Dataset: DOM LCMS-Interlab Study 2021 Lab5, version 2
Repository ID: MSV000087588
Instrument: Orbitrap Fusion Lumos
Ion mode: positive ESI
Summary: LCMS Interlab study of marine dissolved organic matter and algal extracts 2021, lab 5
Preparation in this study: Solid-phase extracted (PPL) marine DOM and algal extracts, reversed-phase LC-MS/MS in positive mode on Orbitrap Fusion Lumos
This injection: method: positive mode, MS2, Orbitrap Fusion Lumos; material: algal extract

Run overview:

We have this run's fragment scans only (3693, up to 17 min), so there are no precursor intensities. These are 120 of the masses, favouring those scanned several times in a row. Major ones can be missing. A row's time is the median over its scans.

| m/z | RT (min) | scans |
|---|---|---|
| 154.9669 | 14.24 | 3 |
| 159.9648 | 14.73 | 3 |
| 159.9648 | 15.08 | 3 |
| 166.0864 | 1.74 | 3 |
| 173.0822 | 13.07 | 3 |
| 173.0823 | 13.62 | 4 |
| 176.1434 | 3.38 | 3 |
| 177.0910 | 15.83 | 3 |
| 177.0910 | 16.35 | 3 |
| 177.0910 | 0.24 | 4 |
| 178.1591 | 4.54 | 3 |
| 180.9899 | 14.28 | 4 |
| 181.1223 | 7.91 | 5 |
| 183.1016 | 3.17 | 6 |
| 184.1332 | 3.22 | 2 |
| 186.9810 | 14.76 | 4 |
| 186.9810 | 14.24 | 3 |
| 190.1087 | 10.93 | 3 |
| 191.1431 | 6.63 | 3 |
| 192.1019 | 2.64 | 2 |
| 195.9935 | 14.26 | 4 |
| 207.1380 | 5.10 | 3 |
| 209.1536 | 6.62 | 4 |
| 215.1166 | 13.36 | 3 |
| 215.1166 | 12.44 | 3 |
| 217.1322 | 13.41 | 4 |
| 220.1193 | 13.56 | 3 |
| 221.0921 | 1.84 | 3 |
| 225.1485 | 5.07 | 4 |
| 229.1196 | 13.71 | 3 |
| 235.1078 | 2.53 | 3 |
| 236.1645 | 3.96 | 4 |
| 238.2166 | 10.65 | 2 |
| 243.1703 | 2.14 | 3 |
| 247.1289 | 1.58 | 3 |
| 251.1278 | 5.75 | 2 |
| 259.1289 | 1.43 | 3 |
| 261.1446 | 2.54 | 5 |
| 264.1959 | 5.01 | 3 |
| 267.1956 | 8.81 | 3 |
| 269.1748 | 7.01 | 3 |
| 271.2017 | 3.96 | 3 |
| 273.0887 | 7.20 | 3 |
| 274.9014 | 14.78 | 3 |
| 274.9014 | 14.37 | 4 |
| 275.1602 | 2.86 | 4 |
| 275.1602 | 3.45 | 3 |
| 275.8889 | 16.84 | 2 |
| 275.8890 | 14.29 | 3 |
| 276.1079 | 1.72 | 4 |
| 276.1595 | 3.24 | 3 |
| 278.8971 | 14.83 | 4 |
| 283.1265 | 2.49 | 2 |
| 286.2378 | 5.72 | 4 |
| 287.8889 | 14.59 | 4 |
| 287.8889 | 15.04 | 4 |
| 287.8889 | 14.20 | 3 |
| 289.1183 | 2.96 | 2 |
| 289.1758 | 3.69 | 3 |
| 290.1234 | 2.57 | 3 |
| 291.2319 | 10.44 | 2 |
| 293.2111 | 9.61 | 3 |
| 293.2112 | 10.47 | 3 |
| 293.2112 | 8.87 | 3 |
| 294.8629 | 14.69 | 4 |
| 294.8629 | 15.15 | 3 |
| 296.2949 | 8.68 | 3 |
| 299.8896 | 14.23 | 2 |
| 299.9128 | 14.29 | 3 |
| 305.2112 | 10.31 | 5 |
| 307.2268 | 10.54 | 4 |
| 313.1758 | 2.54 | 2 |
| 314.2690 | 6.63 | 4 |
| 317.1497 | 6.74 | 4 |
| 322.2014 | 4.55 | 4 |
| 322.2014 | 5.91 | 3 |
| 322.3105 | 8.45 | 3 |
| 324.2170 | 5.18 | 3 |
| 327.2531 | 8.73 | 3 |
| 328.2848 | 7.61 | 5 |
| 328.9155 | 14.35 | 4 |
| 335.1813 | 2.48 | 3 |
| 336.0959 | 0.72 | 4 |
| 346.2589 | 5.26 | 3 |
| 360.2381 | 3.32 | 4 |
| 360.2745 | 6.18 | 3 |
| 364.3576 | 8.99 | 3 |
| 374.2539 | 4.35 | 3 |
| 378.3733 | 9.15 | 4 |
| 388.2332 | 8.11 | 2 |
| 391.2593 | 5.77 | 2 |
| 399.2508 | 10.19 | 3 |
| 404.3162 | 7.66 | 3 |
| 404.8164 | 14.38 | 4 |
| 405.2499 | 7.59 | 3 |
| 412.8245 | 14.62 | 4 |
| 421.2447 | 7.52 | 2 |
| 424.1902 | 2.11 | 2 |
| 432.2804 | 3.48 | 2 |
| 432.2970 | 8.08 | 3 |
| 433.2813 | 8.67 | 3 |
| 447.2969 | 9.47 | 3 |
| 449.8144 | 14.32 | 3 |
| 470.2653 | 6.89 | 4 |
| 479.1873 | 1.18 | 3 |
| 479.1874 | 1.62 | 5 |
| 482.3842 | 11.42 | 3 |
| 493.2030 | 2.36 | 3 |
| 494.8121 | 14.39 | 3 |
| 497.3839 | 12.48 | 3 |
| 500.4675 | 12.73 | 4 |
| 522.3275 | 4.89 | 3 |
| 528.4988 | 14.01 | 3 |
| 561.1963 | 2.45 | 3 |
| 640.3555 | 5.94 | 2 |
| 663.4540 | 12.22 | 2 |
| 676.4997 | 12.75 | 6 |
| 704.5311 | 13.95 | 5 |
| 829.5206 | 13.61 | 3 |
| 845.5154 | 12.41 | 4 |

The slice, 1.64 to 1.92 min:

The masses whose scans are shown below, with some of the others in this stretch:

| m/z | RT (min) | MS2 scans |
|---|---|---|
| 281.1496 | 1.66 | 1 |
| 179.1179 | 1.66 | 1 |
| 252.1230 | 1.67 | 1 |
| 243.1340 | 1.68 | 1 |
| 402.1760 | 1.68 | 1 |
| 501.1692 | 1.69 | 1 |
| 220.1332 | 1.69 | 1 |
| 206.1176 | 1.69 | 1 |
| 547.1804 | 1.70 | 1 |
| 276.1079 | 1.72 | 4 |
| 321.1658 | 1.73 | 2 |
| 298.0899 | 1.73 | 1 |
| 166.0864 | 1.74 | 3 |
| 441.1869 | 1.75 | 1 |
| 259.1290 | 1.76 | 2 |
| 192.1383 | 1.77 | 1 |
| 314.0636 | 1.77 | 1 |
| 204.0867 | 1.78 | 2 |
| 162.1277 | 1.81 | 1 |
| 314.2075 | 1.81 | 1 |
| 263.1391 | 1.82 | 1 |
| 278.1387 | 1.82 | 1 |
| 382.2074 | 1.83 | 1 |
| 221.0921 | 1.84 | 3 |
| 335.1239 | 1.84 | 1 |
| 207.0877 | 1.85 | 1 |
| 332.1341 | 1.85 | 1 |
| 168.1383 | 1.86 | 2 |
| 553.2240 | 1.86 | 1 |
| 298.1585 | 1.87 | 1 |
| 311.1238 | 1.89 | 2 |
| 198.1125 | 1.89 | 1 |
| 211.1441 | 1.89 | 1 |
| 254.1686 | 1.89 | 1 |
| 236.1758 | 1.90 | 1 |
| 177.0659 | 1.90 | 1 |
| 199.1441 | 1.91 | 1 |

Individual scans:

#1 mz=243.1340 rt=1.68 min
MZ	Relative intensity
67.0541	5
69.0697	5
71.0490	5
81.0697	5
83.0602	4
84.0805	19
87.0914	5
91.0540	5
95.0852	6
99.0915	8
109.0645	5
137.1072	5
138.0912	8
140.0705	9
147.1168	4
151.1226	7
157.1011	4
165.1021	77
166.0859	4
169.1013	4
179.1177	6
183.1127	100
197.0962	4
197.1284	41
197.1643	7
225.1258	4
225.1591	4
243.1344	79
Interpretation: Ion formula C11H19N2O4+; adduct and structure open.
Peaks:
  m/z 67.0541 C5H7+ (loss of C6H12N2O4)
  m/z 69.0697 C5H9+ (loss of C6H10N2O4)
  m/z 71.0490 C4H7O+ (loss of C7H12N2O3)
  m/z 81.0697 C6H9+ (loss of C5H10N2O4)
  m/z 83.0602 C4H7N2+ (loss of C7H12O4)
  m/z 84.0805 C5H10N+ (loss of C6H9NO4)
  m/z 87.0914 C4H11N2+ (loss of C7H8O4)
  m/z 91.0540 C7H7+ (loss of C4H12N2O4)
  m/z 95.0852 C7H11+ (loss of C4H8N2O4)
  m/z 99.0915 C5H11N2+ (loss of C6H8O4)
  m/z 109.0645 C7H9O+ (loss of C4H10N2O3)
  m/z 137.1072 C8H13N2+ (loss of C3H6O4)
  m/z 138.0912 C8H12NO+ (loss of C3H7NO3)
  m/z 140.0705 C7H10NO2+ (loss of C4H9NO2)
  m/z 151.1226 C9H15N2+ (loss of C2H4O4)
  m/z 165.1021 C9H13N2O+ (loss of C2H6O3)
  m/z 166.0859 C9H12NO2+ (loss of C2H7NO2)
  m/z 179.1177 C10H15N2O+ (loss of CH2O2 + H2O)
  m/z 183.1127 C9H15N2O2+ (loss of C2H4O2)
  m/z 197.1284 C10H17N2O2+ (loss of CH2O2)
  m/z 243.1344 C11H19N2O4+ (precursor)

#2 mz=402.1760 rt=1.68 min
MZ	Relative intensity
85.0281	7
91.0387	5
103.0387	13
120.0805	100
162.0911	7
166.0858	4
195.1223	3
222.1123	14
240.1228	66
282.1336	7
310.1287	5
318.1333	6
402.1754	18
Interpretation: Ion formula C18H28NO9+; adduct and structure open.
Peaks:
  m/z 85.0281 C4H5O2+
  m/z 91.0387 C3H7O3+
  m/z 103.0387 C4H7O3+
  m/z 120.0805 C8H10N+
  m/z 162.0911 C10H12NO+
  m/z 222.1123 C12H16NO3+ (loss of C6H12O6)
  m/z 240.1228 C12H18NO4+ (loss of C6H10O5)
  m/z 282.1336 C14H20NO5+ (loss of C4H8O4)
  m/z 310.1287 C15H20NO6+ (loss of C3H8O3)
  m/z 318.1333 C17H20NO5+
  m/z 402.1754 C18H28NO9+ (precursor)

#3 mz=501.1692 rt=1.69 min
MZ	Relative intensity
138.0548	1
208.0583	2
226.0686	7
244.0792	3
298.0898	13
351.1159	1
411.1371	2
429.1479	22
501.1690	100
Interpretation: [M+Na]+ of C19H30N2O12, probably (NAG)(anNAM)-None, CC(=O)NC1C(OC2C3COC(O3)C(NC(C)=O)C2OC(C)C(=O)O)OC(CO)C(O)C1O.
Structure candidates for C19H30N2O12 [M+Na]+, most likely first:
  (NAG)(anNAM)-None, CC(=O)NC1C(OC2C3COC(O3)C(NC(C)=O)C2OC(C)C(=O)O)OC(CO)C(O)C1O 0.77
  not listed 0.23
Peaks:
  m/z 138.0548 C7H8NO2+
  m/z 208.0583 C8H11NNaO4+
  m/z 226.0686 C8H13NNaO5+
  m/z 244.0792 C8H15NNaO6+
  m/z 298.0898 C11H17NNaO7+
  m/z 351.1159 C14H20N2NaO7+ (loss of C5H10O5)
  m/z 411.1371 C16H24N2NaO9+ (loss of C3H6O3)
  m/z 429.1479 C16H26N2NaO10+ (loss of C3H4O2)
  m/z 501.1690 C19H30N2NaO12+ (precursor)

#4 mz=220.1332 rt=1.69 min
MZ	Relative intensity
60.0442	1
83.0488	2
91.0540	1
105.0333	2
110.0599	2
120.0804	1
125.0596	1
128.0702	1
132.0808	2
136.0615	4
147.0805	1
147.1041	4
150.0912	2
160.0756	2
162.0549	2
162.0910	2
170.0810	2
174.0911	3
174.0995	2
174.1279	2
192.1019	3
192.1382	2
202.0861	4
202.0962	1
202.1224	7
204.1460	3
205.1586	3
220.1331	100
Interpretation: Ion formula C13H18NO2+; adduct and structure open.
Peaks:
  m/z 60.0442 C2H6NO+ (loss of C11H12O)
  m/z 83.0488 C5H7O+ (loss of C8H11NO)
  m/z 91.0540 C7H7+ (loss of C6H11NO2)
  m/z 105.0333 C7H5O+ (loss of C6H13NO)
  m/z 110.0599 C6H8NO+ (loss of C7H10O)
  m/z 120.0804 C8H10N+ (loss of C5H8O2)
  m/z 125.0596 C7H9O2+ (loss of C6H9N)
  m/z 128.0702 C6H10NO2+ (loss of C7H8)
  m/z 132.0808 C9H10N+ (loss of C4H8O2)
  m/z 147.0805 C10H11O+ (loss of C3H7NO)
  m/z 147.1041 C10H13N+•
  m/z 150.0912 C9H12NO+ (loss of C4H6O)
  m/z 160.0756 C10H10NO+ (loss of C3H8O)
  m/z 162.0549 C9H8NO2+ (loss of C4H10)
  m/z 162.0910 C10H12NO+ (loss of C3H6O)
  m/z 174.0911 C11H12NO+ (loss of C2H6O)
  m/z 174.1279 C12H16N+ (loss of CH2O2)
  m/z 192.1019 C11H14NO2+ (loss of C2H4)
  m/z 192.1382 C12H18NO+ (loss of CO)
  m/z 202.1224 C13H16NO+ (loss of H2O)
  m/z 220.1331 C13H18NO2+ (precursor)

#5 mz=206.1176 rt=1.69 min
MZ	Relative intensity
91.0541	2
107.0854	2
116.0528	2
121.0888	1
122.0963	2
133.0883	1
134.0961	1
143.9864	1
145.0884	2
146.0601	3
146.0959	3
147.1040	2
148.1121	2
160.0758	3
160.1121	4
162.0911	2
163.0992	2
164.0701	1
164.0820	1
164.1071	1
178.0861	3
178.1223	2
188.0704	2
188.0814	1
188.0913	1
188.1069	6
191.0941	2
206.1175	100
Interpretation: Ion formula C12H16NO2+; adduct and structure open.
Peaks:
  m/z 91.0541 C7H7+ (loss of C5H9NO2)
  m/z 107.0854 C8H11+ (loss of C4H5NO2)
  m/z 121.0888 C8H11N+•
  m/z 122.0963 C8H12N+ (loss of C4H4O2)
  m/z 134.0961 C9H12N+ (loss of C3H4O2)
  m/z 145.0884 C10H11N+•
  m/z 146.0601 C9H8NO+ (loss of C3H8O)
  m/z 146.0959 C10H12N+ (loss of C2H4O2)
  m/z 147.1040 C10H13N+•
  m/z 148.1121 C10H14N+ (loss of C2H2O2)
  m/z 160.0758 C10H10NO+ (loss of C2H6O)
  m/z 160.1121 C11H14N+ (loss of CH2O2)
  m/z 162.0911 C10H12NO+ (loss of C2H4O)
  m/z 163.0992 C10H13NO+•
  m/z 164.0701 C9H10NO2+ (loss of C3H6)
  m/z 164.0820 C10H12O2+•
  m/z 164.1071 C10H14NO+ (loss of C2H2O)
  m/z 178.0861 C10H12NO2+ (loss of C2H4)
  m/z 178.1223 C11H16NO+ (loss of CO)
  m/z 188.1069 C12H14NO+ (loss of H2O)
  m/z 191.0941 C11H13NO2+•
  m/z 206.1175 C12H16NO2+ (precursor)

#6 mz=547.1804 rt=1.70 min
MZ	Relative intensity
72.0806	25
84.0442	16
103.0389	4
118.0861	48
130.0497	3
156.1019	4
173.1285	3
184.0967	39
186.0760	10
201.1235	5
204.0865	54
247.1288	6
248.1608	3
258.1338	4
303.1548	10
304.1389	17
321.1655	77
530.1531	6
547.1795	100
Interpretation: Small ions: 118.0861 C5H12NO2+, 84.0442 C4H6NO+, 72.0806 C4H10N+. Formula candidates: C19H35N2O14S+ 0.30. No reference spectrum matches.

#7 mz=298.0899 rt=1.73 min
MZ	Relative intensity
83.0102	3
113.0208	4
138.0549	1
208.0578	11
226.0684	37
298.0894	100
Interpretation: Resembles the [M+Na]+ spectrum of N-Acetylmuramic Acid (CC(O)=NC1C(O)OC(CO)C(O)C1OC(C)C(=O)O, m/z 316.1003); the precursor differs by -H2O. Ion formula C11H17NNaO7+. The scaffold is a hypothesis.
Peaks:
  m/z 83.0102 C2H4NaO2+
  m/z 113.0208 C3H6NaO3+ (loss of C8H11NO4)
  m/z 138.0549 C7H8NO2+ (loss of C4H9NaO5)
  m/z 208.0578 C8H11NNaO4+ (loss of C3H6O3)
  m/z 226.0684 C8H13NNaO5+ (loss of C3H4O2)
  m/z 298.0894 C11H17NNaO7+ (precursor)

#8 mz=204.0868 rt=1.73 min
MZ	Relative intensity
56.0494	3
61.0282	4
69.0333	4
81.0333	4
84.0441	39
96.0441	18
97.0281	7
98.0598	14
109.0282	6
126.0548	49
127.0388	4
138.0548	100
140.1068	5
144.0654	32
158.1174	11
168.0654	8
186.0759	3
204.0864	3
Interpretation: Ion formula C8H14NO5+; adduct and structure open. Possibly formed in the source.
Peaks:
  m/z 61.0282 C2H5O2+ (loss of C6H9NO3)
  m/z 81.0333 C5H5O+ (loss of C3H9NO4)
  m/z 84.0441 C4H6NO+ (loss of C4H8O4)
  m/z 96.0441 C5H6NO+ (loss of C3H8O4)
  m/z 97.0281 C5H5O2+ (loss of C3H9NO3)
  m/z 98.0598 C5H8NO+ (loss of C3H6O4)
  m/z 109.0282 C6H5O2+
  m/z 126.0548 C6H8NO2+ (loss of C2H6O3)
  m/z 138.0548 C7H8NO2+
  m/z 144.0654 C6H10NO3+ (loss of C2H4O2)
  m/z 168.0654 C8H10NO3+ (loss of 2 H2O)
  m/z 204.0864 C8H14NO5+ (precursor)

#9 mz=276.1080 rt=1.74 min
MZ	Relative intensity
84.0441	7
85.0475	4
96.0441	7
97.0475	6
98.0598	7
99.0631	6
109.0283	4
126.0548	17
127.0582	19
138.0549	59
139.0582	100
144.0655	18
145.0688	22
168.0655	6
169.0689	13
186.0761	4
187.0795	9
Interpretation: Ion formula C11H18NO7+; adduct and structure open. Much of the strong signal is not assigned to this ion.

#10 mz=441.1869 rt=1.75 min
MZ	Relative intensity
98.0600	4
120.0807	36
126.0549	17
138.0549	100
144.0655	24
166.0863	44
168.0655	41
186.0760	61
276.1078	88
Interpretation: C20H29N2O9+; most likely C20H28N2O9 as [M+H]+. No structure assigned.
Peaks:
  m/z 120.0807 C8H10N+
  m/z 126.0549 C6H8NO2+
  m/z 138.0549 C7H8NO2+
  m/z 144.0655 C6H10NO3+
  m/z 166.0863 C9H12NO2+
  m/z 168.0655 C8H10NO3+
  m/z 186.0760 C8H12NO4+
  m/z 276.1078 C11H18NO7+ (loss of C9H11NO2)

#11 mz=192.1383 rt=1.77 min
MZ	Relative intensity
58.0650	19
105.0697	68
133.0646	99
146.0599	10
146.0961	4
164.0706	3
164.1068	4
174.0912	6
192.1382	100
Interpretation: Ion formula C12H18NO+; adduct and structure open.
Structure candidates for C12H18NO [M]+, most likely first:
  (4-acetylphenyl)methyl-trimethylazanium, CC(=O)c1ccc(C[N+](C)(C)C)cc1 0.45
  not listed 0.55
Peaks:
  m/z 58.0650 C3H8N+ (loss of C9H10O)
  m/z 105.0697 C8H9+ (loss of C4H9NO)
  m/z 133.0646 C9H9O+ (loss of C3H9N)
  m/z 146.0961 C10H12N+ (loss of C2H6O)
  m/z 192.1382 C12H18NO+ (precursor)

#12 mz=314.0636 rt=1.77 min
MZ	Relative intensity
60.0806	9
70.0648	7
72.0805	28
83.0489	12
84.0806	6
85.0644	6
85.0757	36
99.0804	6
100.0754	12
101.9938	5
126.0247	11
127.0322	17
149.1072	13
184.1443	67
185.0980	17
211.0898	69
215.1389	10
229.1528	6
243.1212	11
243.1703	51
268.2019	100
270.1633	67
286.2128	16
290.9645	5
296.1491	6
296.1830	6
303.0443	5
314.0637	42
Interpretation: Ion formula C11H17KNO7+; adduct and structure open. Another ion of the same compound would help confirm this.

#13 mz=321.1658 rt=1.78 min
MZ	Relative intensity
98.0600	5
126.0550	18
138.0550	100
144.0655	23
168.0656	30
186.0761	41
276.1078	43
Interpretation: Ion formula C13H25N2O7+; adduct and structure open. Class: Organooxygen compounds.
Peaks:
  m/z 98.0600 C5H8NO+
  m/z 126.0550 C6H8NO2+ (loss of C7H17NO5)
  m/z 138.0550 C7H8NO2+
  m/z 144.0655 C6H10NO3+ (loss of C7H15NO4)
  m/z 168.0656 C8H10NO3+
  m/z 186.0761 C8H12NO4+ (loss of C5H13NO3)
  m/z 276.1078 C11H18NO7+ (loss of C2H7N)

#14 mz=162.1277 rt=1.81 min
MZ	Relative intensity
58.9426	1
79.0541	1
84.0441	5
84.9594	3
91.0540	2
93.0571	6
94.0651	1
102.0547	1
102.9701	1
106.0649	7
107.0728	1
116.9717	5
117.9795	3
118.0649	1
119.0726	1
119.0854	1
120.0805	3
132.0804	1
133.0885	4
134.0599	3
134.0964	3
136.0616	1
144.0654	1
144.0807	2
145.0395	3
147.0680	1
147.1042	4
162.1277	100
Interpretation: C11H16N+; most likely C11H15N as [M+H]+. No structure assigned.
Peaks:
  m/z 79.0541 C6H7+ (loss of C5H9N)
  m/z 91.0540 C7H7+ (loss of C4H9N)
  m/z 93.0571 C6H7N+•
  m/z 94.0651 C6H8N+ (loss of C5H8)
  m/z 106.0649 C7H8N+ (loss of C4H8)
  m/z 107.0728 C7H9N+•
  m/z 118.0649 C8H8N+ (loss of C3H8)
  m/z 119.0726 C8H9N+•
  m/z 119.0854 C9H11+ (loss of C2H5N)
  m/z 120.0805 C8H10N+ (loss of C3H6)
  m/z 132.0804 C9H10N+ (loss of C2H6)
  m/z 134.0964 C9H12N+ (loss of C2H4)
  m/z 147.1042 C10H13N+•
  m/z 162.1277 C11H16N+ (precursor)

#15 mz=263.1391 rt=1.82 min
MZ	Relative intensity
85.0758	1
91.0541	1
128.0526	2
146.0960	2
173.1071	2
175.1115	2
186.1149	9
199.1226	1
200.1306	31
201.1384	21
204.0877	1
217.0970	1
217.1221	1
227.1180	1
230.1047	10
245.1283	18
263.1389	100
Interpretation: Ion formula C14H19N2O3+; adduct and structure open.
Peaks:
  m/z 85.0758 C4H9N2+ (loss of C10H10O3)
  m/z 146.0960 C10H12N+ (loss of C4H7NO3)
  m/z 173.1071 C11H13N2+ (loss of C3H6O3)
  m/z 175.1115 C12H15O+ (loss of C2H4N2O2)
  m/z 186.1149 C12H14N2+•
  m/z 200.1306 C13H16N2+•
  m/z 201.1384 C13H17N2+ (loss of CH2O3)
  m/z 227.1180 C14H15N2O+ (loss of 2 H2O)
  m/z 230.1047 C13H14N2O2+•
  m/z 245.1283 C14H17N2O2+ (loss of H2O)
  m/z 263.1389 C14H19N2O3+ (precursor)

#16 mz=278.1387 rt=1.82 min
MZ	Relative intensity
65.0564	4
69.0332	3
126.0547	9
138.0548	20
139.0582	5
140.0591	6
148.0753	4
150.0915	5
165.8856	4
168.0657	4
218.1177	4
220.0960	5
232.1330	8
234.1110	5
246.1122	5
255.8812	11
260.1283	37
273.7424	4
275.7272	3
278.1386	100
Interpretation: Ion formula C15H20NO4+; adduct and structure open.
Peaks:
  m/z 69.0332 C4H5O+
  m/z 126.0547 C6H8NO2+ (loss of C9H12O2)
  m/z 138.0548 C7H8NO2+ (loss of C8H12O2)
  m/z 148.0753 C9H10NO+ (loss of C6H10O3)
  m/z 150.0915 C9H12NO+ (loss of C6H8O3)
  m/z 168.0657 C8H10NO3+ (loss of C7H10O)
  m/z 218.1177 C13H16NO2+ (loss of C2H4O2)
  m/z 220.0960 C12H14NO3+ (loss of C3H6O)
  m/z 232.1330 C14H18NO2+ (loss of CH2O2)
  m/z 234.1110 C13H16NO3+ (loss of C2H4O)
  m/z 246.1122 C14H16NO3+ (loss of CH4O)
  m/z 260.1283 C15H18NO3+ (loss of H2O)
  m/z 278.1386 C15H20NO4+ (precursor)

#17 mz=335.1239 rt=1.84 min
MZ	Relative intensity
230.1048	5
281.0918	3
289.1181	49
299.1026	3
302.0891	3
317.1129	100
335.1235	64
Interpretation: C16H19N2O6+; most likely C16H18N2O6 as [M+H]+. No structure assigned.
Peaks:
  m/z 289.1181 C15H17N2O4+ (loss of CH2O2)
  m/z 317.1129 C16H17N2O5+ (loss of H2O)
  m/z 335.1235 C16H19N2O6+ (precursor)

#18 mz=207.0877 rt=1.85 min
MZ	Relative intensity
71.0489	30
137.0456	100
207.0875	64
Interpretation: C9H11N4O2+; most likely C9H10N4O2 as [M+H]+. No structure assigned. Class: Imidazopyrimidines.
Structure candidates for C9H10N4O2 [M+H]+, most likely first:
  CC(=O)CCn1cnc2c(=O)[nH]cnc21 (in silico) 0.13
  CC(=O)CCn1cnc2nc[nH]c(=O)c21 (in silico) 0.07
  9-(oxolan-2-yl)-1H-purin-6-one, O=c1[nH]cnc2c1ncn2C1CCCO1 0.04
  not listed 0.76
Peaks:
  m/z 71.0489 C4H7O+ (loss of C5H4N4O)
  m/z 137.0456 C5H5N4O+ (loss of C4H6O)
  m/z 207.0875 C9H11N4O2+ (precursor)

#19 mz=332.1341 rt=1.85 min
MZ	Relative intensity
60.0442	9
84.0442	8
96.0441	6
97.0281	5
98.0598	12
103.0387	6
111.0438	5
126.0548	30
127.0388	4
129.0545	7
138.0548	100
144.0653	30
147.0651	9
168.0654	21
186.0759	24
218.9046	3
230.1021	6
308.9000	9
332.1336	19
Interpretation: Ion formula C14H22NO8+; adduct and structure open.
Peaks:
  m/z 60.0442 C2H6NO+
  m/z 84.0442 C4H6NO+
  m/z 96.0441 C5H6NO+
  m/z 97.0281 C5H5O2+
  m/z 98.0598 C5H8NO+
  m/z 103.0387 C4H7O3+
  m/z 111.0438 C6H7O2+
  m/z 126.0548 C6H8NO2+
  m/z 129.0545 C6H9O3+
  m/z 138.0548 C7H8NO2+ (loss of C7H14O6)
  m/z 144.0653 C6H10NO3+ (loss of C8H12O5)
  m/z 147.0651 C6H11O4+ (loss of C8H11NO4)
  m/z 168.0654 C8H10NO3+ (loss of C6H12O5)
  m/z 186.0759 C8H12NO4+ (loss of C6H10O4)
  m/z 230.1021 C10H16NO5+ (loss of C4H6O3)
  m/z 332.1336 C14H22NO8+ (precursor)

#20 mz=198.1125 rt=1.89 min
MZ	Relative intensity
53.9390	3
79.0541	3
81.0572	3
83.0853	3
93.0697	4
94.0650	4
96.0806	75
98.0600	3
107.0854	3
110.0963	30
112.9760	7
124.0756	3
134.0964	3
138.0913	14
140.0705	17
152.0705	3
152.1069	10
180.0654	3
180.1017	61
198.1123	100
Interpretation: C10H16NO3+; most likely C10H15NO3 as [M+H]+. No structure assigned.
Peaks:
  m/z 83.0853 C6H11+ (loss of C4H5NO3)
  m/z 93.0697 C7H9+ (loss of C3H7NO3)
  m/z 94.0650 C6H8N+ (loss of C4H8O3)
  m/z 96.0806 C6H10N+ (loss of C4H6O3)
  m/z 98.0600 C5H8NO+ (loss of C5H8O2)
  m/z 107.0854 C8H11+ (loss of C2H5NO3)
  m/z 110.0963 C7H12N+ (loss of C3H4O3)
  m/z 138.0913 C8H12NO+ (loss of C2H4O2)
  m/z 140.0705 C7H10NO2+ (loss of C3H6O)
  m/z 152.1069 C9H14NO+ (loss of CH2O2)
  m/z 180.1017 C10H14NO2+ (loss of H2O)
  m/z 198.1123 C10H16NO3+ (precursor)

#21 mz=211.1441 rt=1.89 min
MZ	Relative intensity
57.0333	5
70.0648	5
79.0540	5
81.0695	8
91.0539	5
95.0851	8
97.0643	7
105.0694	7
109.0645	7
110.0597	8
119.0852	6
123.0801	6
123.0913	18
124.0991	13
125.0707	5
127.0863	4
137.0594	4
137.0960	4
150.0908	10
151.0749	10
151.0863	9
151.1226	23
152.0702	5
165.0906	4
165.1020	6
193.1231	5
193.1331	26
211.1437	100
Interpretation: Ion formula C11H19N2O2+; adduct and structure open.
Peaks:
  m/z 57.0333 C3H5O+ (loss of C8H14N2O)
  m/z 70.0648 C4H8N+ (loss of C7H11NO2)
  m/z 79.0540 C6H7+ (loss of C5H12N2O2)
  m/z 81.0695 C6H9+ (loss of C5H10N2O2)
  m/z 91.0539 C7H7+ (loss of C4H12N2O2)
  m/z 95.0851 C7H11+ (loss of C4H8N2O2)
  m/z 97.0643 C6H9O+ (loss of C5H10N2O)
  m/z 105.0694 C8H9+ (loss of C3H10N2O2)
  m/z 109.0645 C7H9O+ (loss of C4H10N2O)
  m/z 110.0597 C6H8NO+ (loss of C5H11NO)
  m/z 119.0852 C9H11+ (loss of C2H8N2O2)
  m/z 123.0801 C8H11O+ (loss of C3H8N2O)
  m/z 123.0913 C7H11N2+ (loss of C4H8O2)
  m/z 125.0707 C6H9N2O+ (loss of C5H10O)
  m/z 127.0863 C6H11N2O+ (loss of C5H8O)
  m/z 137.0594 C8H9O2+ (loss of C3H10N2)
  m/z 137.0960 C9H13O+ (loss of C2H6N2O)
  m/z 150.0908 C9H12NO+ (loss of C2H7NO)
  m/z 151.0749 C9H11O2+ (loss of C2H8N2)
  m/z 151.0863 C8H11N2O+ (loss of C3H8O)
  m/z 151.1226 C9H15N2+ (loss of C2H4O2)
  m/z 152.0702 C8H10NO2+ (loss of C3H9N)
  m/z 165.0906 C10H13O2+ (loss of CH6N2)
  m/z 165.1020 C9H13N2O+ (loss of C2H6O)
  m/z 193.1331 C11H17N2O+ (loss of H2O)
  m/z 211.1437 C11H19N2O2+ (precursor)

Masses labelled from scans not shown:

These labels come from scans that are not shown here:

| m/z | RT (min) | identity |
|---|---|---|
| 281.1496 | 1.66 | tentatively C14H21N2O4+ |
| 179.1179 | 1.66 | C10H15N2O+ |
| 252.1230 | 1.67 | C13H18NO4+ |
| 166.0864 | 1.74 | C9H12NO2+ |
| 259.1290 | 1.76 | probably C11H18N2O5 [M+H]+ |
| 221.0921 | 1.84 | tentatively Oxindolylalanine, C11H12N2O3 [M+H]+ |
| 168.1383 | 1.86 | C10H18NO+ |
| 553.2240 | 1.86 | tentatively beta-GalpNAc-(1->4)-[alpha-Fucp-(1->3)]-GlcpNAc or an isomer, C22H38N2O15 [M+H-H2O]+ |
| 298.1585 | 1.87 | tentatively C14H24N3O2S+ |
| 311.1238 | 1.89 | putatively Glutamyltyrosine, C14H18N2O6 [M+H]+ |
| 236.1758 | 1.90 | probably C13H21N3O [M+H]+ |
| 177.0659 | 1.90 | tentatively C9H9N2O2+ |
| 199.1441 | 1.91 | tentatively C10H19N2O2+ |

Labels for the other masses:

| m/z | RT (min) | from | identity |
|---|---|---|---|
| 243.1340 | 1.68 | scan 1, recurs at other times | C11H19N2O4+ (perhaps background, or a peak's tail) |
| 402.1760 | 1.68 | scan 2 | C18H28NO9+ |
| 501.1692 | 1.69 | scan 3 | likely (NAG)(anNAM)-None, C19H30N2O12 [M+Na]+ |
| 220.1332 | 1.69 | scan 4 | C13H18NO2+ |
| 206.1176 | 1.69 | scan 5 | C12H16NO2+ |
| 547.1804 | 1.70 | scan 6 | not assigned |
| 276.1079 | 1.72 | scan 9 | probably C11H18NO7+ (the spectrum may be mixed) |
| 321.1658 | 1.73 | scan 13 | C13H25N2O7+ |
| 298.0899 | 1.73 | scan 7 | C11H17NNaO7+ |
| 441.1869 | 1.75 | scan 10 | probably C20H28N2O9 [M+H]+ |
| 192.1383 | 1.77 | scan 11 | C12H18NO+ |
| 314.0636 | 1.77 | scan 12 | probably C11H17KNO7+ |
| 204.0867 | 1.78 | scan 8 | C8H14NO5+ |
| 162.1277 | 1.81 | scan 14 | probably C11H15N [M+H]+ |
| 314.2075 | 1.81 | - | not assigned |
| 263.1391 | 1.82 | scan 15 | C14H19N2O3+ |
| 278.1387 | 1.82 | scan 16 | C15H20NO4+ |
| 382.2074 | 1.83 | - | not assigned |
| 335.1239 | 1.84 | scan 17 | probably C16H18N2O6 [M+H]+ |
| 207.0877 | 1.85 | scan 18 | probably C9H10N4O2 [M+H]+ |
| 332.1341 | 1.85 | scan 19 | C14H22NO8+ |
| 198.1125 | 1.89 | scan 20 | probably C10H15NO3 [M+H]+ |
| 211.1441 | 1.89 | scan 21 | C11H19N2O2+ |
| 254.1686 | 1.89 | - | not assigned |